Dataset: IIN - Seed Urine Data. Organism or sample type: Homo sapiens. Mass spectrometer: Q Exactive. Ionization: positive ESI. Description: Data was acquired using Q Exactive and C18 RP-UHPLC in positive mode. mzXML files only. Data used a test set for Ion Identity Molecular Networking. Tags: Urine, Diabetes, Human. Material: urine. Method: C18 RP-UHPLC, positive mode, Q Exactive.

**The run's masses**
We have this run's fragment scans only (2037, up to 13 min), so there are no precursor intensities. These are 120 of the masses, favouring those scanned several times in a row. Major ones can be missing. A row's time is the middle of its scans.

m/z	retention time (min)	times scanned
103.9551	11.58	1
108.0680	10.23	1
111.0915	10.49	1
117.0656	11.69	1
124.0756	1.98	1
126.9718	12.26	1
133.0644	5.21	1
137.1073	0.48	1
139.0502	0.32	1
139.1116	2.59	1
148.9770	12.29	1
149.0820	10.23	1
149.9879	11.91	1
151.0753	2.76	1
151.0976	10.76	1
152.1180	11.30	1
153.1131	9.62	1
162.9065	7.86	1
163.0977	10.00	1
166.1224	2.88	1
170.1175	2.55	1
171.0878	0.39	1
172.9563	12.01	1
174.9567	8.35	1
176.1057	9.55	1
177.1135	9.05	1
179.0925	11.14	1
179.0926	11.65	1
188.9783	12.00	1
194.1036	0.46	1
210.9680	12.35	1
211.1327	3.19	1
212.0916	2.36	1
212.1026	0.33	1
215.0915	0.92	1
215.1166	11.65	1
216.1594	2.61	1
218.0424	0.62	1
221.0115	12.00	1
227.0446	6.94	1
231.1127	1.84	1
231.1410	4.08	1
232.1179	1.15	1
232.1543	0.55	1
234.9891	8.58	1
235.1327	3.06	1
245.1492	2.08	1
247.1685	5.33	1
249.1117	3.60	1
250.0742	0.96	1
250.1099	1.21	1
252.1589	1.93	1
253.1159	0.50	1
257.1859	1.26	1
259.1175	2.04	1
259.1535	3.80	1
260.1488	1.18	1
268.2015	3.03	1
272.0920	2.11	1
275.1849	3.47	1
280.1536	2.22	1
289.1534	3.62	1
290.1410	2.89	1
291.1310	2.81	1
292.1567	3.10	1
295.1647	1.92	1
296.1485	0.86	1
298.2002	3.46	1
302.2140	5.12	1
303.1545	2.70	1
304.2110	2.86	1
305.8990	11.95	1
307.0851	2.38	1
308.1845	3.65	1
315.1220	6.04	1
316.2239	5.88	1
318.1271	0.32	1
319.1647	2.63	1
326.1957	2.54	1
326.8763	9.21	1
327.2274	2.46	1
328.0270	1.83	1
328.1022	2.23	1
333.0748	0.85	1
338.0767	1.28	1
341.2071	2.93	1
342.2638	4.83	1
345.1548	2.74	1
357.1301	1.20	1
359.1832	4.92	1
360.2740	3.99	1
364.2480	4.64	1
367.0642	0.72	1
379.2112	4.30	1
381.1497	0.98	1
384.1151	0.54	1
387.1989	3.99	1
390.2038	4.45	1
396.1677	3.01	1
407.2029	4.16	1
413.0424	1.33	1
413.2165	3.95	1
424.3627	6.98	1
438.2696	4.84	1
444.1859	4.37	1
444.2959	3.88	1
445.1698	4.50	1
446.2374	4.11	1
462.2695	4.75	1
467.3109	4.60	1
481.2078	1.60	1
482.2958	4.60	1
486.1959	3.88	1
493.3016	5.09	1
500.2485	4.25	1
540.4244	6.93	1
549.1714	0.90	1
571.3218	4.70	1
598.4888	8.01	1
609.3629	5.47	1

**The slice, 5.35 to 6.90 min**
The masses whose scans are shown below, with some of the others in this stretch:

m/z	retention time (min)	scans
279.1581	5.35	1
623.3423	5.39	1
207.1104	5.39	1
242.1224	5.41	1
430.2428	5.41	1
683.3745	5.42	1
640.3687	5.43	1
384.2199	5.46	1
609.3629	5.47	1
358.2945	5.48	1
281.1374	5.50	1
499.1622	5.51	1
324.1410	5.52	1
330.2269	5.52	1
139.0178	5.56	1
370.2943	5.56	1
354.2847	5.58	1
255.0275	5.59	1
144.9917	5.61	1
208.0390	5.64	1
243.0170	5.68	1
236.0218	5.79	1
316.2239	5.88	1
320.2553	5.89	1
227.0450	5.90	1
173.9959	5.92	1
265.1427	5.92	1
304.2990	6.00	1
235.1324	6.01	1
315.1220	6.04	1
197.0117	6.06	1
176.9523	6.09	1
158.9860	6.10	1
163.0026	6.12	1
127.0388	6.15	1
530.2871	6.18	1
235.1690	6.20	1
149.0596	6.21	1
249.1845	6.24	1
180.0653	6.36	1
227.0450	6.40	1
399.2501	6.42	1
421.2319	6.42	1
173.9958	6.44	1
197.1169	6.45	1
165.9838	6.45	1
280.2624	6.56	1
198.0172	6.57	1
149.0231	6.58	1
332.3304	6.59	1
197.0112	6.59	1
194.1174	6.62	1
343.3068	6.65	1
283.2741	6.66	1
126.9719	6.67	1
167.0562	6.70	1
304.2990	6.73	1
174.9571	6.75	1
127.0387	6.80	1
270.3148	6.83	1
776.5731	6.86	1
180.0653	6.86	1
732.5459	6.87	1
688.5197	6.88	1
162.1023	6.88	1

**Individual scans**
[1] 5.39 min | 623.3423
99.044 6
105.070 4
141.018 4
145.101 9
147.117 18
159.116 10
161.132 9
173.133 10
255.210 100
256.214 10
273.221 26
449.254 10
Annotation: Fragment formulas: 273.221 C19H29O+, 255.210 C19H27+, 173.133 C13H17+, 147.117 C11H15+. Ion C33H51O11+, likely [M+H]+ of C33H50O11; structure open. Class: Steroids and steroid derivatives.
Ranked candidates for C33H50O11 [M+H]+: CC1C2C(CC3C4CCC5CC(OC6OC(C(=O)O)C(O)C(O)C6O)CCC5(C)C4CCC32C)OC12CCC(C(=O)O)CO2 (in silico): 14%; other: 86%

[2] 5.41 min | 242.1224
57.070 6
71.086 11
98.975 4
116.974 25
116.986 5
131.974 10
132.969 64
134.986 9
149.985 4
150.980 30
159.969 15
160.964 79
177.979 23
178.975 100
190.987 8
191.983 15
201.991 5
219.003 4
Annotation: Small ions: 71.086 C5H11+, 57.070 C4H9+.

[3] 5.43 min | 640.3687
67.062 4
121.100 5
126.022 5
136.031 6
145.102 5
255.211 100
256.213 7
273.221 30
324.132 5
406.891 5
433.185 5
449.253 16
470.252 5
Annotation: Comes out with scan 1, and the two masses fit one molecule, C33H50O11, as [M+H]+ there and [M+NH4]+ here. The ion is then C33H54NO11+.

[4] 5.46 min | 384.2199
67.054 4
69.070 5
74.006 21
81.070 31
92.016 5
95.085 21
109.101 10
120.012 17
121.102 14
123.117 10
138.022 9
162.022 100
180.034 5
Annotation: Ion formula C20H34NO4S+; adduct and structure open.

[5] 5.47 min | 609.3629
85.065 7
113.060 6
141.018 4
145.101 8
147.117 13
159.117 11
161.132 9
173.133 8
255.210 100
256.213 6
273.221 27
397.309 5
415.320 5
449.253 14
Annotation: Ion C33H53O10+, likely [M+H]+ of C33H52O10; structure open.

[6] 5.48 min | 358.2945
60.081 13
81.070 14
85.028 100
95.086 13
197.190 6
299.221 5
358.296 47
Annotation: Peaks explained: 299.221 C17H31O4+, 197.190 C13H25O+, 95.086 C7H11+, 85.028 C4H5O2+, 81.070 C6H9+, 60.081 C3H10N+. Lipid: CAR 13:0 (C20H39NO4, [M+H]+).

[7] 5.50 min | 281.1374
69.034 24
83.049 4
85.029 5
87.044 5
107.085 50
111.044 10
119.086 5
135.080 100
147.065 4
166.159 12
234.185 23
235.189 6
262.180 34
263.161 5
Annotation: Fragment formulas: 135.080 C9H11O+, 111.044 C6H7O2+, 107.085 C8H11+, 69.034 C4H5O+. Ion formula C15H21O5+; adduct and structure open.
Ranked candidates for C15H22O6 [M+H-H2O]+: Cc1ccc(C2OC(CO)C(O)C(C(O)CO)O2)cc1C: 18%; Cc1ccc(C2OCC(O)C(C(O)C(O)CO)O2)cc1C: 8%; other: 74%

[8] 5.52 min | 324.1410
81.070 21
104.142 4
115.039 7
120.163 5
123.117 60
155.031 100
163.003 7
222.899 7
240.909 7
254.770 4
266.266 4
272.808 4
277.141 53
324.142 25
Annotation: Ion C14H23NNaO6+, likely [M+Na]+ of C14H23NO6; structure open.

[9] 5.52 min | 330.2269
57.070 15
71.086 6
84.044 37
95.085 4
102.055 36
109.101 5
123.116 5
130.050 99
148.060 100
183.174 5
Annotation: Level 2: glutamate dodecanoic acid | C17H31NO5 | [M+H]+ | CCCCCCCCCCCC(=O)NC(CCC(=O)O)C(=O)O Branching and double-bond position are not determined by this spectrum.

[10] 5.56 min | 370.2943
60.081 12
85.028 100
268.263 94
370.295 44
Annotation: Assigned ions: 268.263 C17H34NO+, 85.028 C4H5O2+, 60.081 C3H10N+. Ion formula C21H40NO4+; adduct and structure open.

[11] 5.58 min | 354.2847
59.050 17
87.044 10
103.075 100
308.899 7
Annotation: Fragments: 103.075 C5H11O2+, 87.044 C4H7O2+, 59.050 C3H7O+. Ion C17H40NO6+, likely [M+NH4]+ of C17H36O6; structure open. Class: Organooxygen compounds.
Ranked candidates for C17H36O6 [M+NH4]+: CCCCOCCOCCOCOCCOCCOCCCC: 33%; other: 67%

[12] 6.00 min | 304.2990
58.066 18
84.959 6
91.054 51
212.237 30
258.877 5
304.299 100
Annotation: Fragments: 212.237 C14H30N+, 91.054 C7H7+, 58.066 C3H8N+. Benzododecinium, CCCCCCCCCCCC[N+](C)(C)Cc1ccccc1 or a close isomer (C21H38N, [M]+).

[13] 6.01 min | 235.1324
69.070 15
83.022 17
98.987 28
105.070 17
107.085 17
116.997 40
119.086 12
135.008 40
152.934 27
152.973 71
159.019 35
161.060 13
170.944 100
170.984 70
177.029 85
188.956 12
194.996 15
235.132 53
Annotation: Tentative composition C14H19O3+. This spectrum alone may not be enough to confirm it. Much of the strong signal is not assigned to this ion.

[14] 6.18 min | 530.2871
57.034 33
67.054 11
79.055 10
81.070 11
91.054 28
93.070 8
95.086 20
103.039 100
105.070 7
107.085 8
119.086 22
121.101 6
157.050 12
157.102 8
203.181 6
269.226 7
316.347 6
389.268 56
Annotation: Ion formula C26H45NO8P+; adduct and structure open.

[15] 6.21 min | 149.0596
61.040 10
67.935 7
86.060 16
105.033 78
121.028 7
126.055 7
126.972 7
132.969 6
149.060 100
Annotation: Peaks explained: 121.028 C7H5O2+, 105.033 C7H5O+. Ion C9H9O2+, likely [M+H]+ of C9H8O2; structure open.
Ranked candidates for C9H8O2 [M+H]+: Vinyl benzoate, C=COC(=O)c1ccccc1: 36%; 2,4-benzodioxepine, C1=c2ccccc2=COCO1: 5%; other: 59%

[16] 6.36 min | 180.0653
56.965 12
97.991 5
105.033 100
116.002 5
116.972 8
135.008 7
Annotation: Ion formula C9H10NO3+; adduct and structure open.

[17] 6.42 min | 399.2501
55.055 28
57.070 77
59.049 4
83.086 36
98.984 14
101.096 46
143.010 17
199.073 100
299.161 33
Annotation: [M+H]+ of C18H39O7P: Tri(butoxyethyl)phosphate, CCCCOCCOP(=O)(OCCOCCCC)OCCOCCCC.
Ranked candidates for C18H39O7P [M+H]+: Tri(butoxyethyl)phosphate, CCCCOCCOP(=O)(OCCOCCCC)OCCOCCCC: 97%; other: 3%

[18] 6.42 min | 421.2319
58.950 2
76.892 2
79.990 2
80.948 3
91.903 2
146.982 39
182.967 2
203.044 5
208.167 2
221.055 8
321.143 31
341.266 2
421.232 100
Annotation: Elutes with scan 17, and together they fit one molecule, C18H39O7P, as [M+H]+ there and [M+Na]+ here. So this ion is probably C18H39NaO7P+.
Ranked candidates for C18H39O7P [M+Na]+: Tri(butoxyethyl)phosphate, CCCCOCCOP(=O)(OCCOCCCC)OCCOCCCC: 17%; other: 83%

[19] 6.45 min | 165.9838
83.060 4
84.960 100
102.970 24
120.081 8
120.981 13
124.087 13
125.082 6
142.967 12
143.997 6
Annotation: No confident match or formula.

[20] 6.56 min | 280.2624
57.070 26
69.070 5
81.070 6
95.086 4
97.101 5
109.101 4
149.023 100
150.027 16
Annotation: Tentative composition C18H34NO+. Much of the strong signal is not assigned to this ion.

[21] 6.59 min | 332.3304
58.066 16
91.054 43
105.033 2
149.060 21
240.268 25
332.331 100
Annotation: Benzyl-dimethyl-tetradecylammonium, CCCCCCCCCCCCCC[N+](C)(C)Cc1ccccc1 or a close isomer (C23H42N, [M]+). Class: Benzene and substituted derivatives.

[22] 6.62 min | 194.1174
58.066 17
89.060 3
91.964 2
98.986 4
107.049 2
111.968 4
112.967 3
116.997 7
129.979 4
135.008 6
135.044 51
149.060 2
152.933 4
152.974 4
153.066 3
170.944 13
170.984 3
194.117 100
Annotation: Fragments: 135.044 C8H7O2+, 107.049 C7H7O+, 58.066 C3H8N+. Ion formula C11H16NO2+; adduct and structure open.

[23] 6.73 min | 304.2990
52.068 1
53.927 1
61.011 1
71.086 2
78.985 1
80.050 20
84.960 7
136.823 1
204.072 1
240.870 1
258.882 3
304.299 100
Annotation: Cetylpyridinium, CCCCCCCCCCCCCCCC[n+]1ccccc1 or a close isomer (C21H38N, [M]+).

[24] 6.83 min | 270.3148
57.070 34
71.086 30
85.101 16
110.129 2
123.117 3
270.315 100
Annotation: Ion formula C18H40N+; adduct and structure open.

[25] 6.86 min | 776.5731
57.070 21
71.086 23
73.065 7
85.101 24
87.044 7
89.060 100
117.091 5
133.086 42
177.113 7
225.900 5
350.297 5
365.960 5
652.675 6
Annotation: Ion C38H82NO14+, likely [M+NH4]+ of C38H78O14; structure open.
Ranked candidates for C38H78O14 [M+NH4]+: CCCCCCCCCCCCOCCOCCOCCOCCOCCOCCOCCOCCOCCOCCOCCOCCOCCO: 47%; other: 53%

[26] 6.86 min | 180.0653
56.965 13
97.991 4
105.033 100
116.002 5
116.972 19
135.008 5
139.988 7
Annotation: Ion formula C9H10NO3+; adduct and structure open. Class: Benzene and substituted derivatives.

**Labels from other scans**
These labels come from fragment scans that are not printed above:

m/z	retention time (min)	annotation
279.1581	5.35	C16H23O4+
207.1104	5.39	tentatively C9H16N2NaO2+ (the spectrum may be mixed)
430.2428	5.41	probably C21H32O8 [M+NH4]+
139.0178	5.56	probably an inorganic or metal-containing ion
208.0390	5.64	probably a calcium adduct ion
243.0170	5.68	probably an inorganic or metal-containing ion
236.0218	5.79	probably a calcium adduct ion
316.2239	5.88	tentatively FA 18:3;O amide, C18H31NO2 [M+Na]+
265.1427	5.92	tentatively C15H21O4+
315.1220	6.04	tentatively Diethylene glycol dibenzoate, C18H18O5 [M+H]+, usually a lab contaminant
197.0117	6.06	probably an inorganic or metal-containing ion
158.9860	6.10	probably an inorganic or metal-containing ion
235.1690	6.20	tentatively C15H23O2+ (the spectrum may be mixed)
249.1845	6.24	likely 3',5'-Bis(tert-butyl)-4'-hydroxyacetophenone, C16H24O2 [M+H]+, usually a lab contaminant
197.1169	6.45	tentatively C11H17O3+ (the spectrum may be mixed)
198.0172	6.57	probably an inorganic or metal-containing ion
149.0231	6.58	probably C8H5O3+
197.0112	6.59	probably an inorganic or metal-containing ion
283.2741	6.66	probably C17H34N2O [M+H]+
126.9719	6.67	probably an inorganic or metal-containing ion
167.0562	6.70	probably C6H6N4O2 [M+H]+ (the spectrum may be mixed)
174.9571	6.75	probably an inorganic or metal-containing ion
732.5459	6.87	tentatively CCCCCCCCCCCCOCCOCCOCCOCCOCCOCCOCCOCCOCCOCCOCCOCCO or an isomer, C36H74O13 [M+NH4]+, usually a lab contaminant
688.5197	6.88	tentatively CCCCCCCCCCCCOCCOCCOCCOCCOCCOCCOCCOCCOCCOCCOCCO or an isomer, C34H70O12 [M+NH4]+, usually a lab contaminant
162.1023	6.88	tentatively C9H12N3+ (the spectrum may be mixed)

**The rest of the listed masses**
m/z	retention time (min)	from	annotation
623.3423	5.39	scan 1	probably C33H50O11 [M+H]+
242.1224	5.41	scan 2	unlabelled
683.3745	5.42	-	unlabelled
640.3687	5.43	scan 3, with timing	probably [M+NH4]+ of the molecule that gives 623.3423 (C33H50O11)
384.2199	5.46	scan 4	C20H34NO4S+
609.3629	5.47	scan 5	probably C33H52O10 [M+H]+
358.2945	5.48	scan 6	CAR 13:0, C20H39NO4 [M+H]+
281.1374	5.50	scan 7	C15H21O5+
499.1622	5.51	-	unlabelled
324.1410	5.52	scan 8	probably C14H23NO6 [M+Na]+
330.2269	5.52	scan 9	putatively glutamate dodecanoic acid or an isomer, C17H31NO5 [M+H]+
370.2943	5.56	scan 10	C21H40NO4+
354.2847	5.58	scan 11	probably C17H36O6 [M+NH4]+
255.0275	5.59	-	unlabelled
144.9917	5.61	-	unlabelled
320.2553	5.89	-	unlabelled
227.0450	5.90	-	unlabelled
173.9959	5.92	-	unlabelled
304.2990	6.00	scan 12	Benzododecinium or an isomer, C21H38N [M]+, usually a lab contaminant
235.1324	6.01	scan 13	tentatively C14H19O3+ (the spectrum may be mixed)
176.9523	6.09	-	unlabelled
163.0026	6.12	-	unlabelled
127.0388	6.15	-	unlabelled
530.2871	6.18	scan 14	C26H45NO8P+
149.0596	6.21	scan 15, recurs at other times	probably C9H8O2 [M+H]+ (perhaps background, or a peak's tail)
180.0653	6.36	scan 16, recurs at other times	C9H10NO3+ (perhaps background, or a peak's tail)
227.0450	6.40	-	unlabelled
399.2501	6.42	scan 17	Tri(butoxyethyl)phosphate, C18H39O7P [M+H]+, usually a lab contaminant
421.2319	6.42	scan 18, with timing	probably [M+Na]+ of the molecule that gives 399.2501 (Tri(butoxyethyl)phosphate), usually a lab contaminant
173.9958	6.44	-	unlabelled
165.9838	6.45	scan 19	unlabelled
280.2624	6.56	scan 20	tentatively C18H34NO+ (the spectrum may be mixed)
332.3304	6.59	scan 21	Benzyl-dimethyl-tetradecylammonium or an isomer, C23H42N [M]+, usually a lab contaminant
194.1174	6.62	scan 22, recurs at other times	C11H16NO2+ (perhaps background, or a peak's tail)
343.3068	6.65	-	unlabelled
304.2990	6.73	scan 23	Cetylpyridinium or an isomer, C21H38N [M]+, usually a lab contaminant
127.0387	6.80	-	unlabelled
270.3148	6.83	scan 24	C18H40N+
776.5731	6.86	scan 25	probably C38H78O14 [M+NH4]+
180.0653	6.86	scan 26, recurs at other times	C9H10NO3+ (perhaps background, or a peak's tail)

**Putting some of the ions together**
- At 5.39 min, 2 masses probably come from one molecule, C33H50O11: 623.3423 [M+H]+ and 640.3687 [M+NH4]+.
- At 6.42 min, 2 masses probably come from one molecule, Tri(butoxyethyl)phosphate (C18H39O7P), usually a lab contaminant: 399.2501 [M+H]+ and 421.2319 [M+Na]+.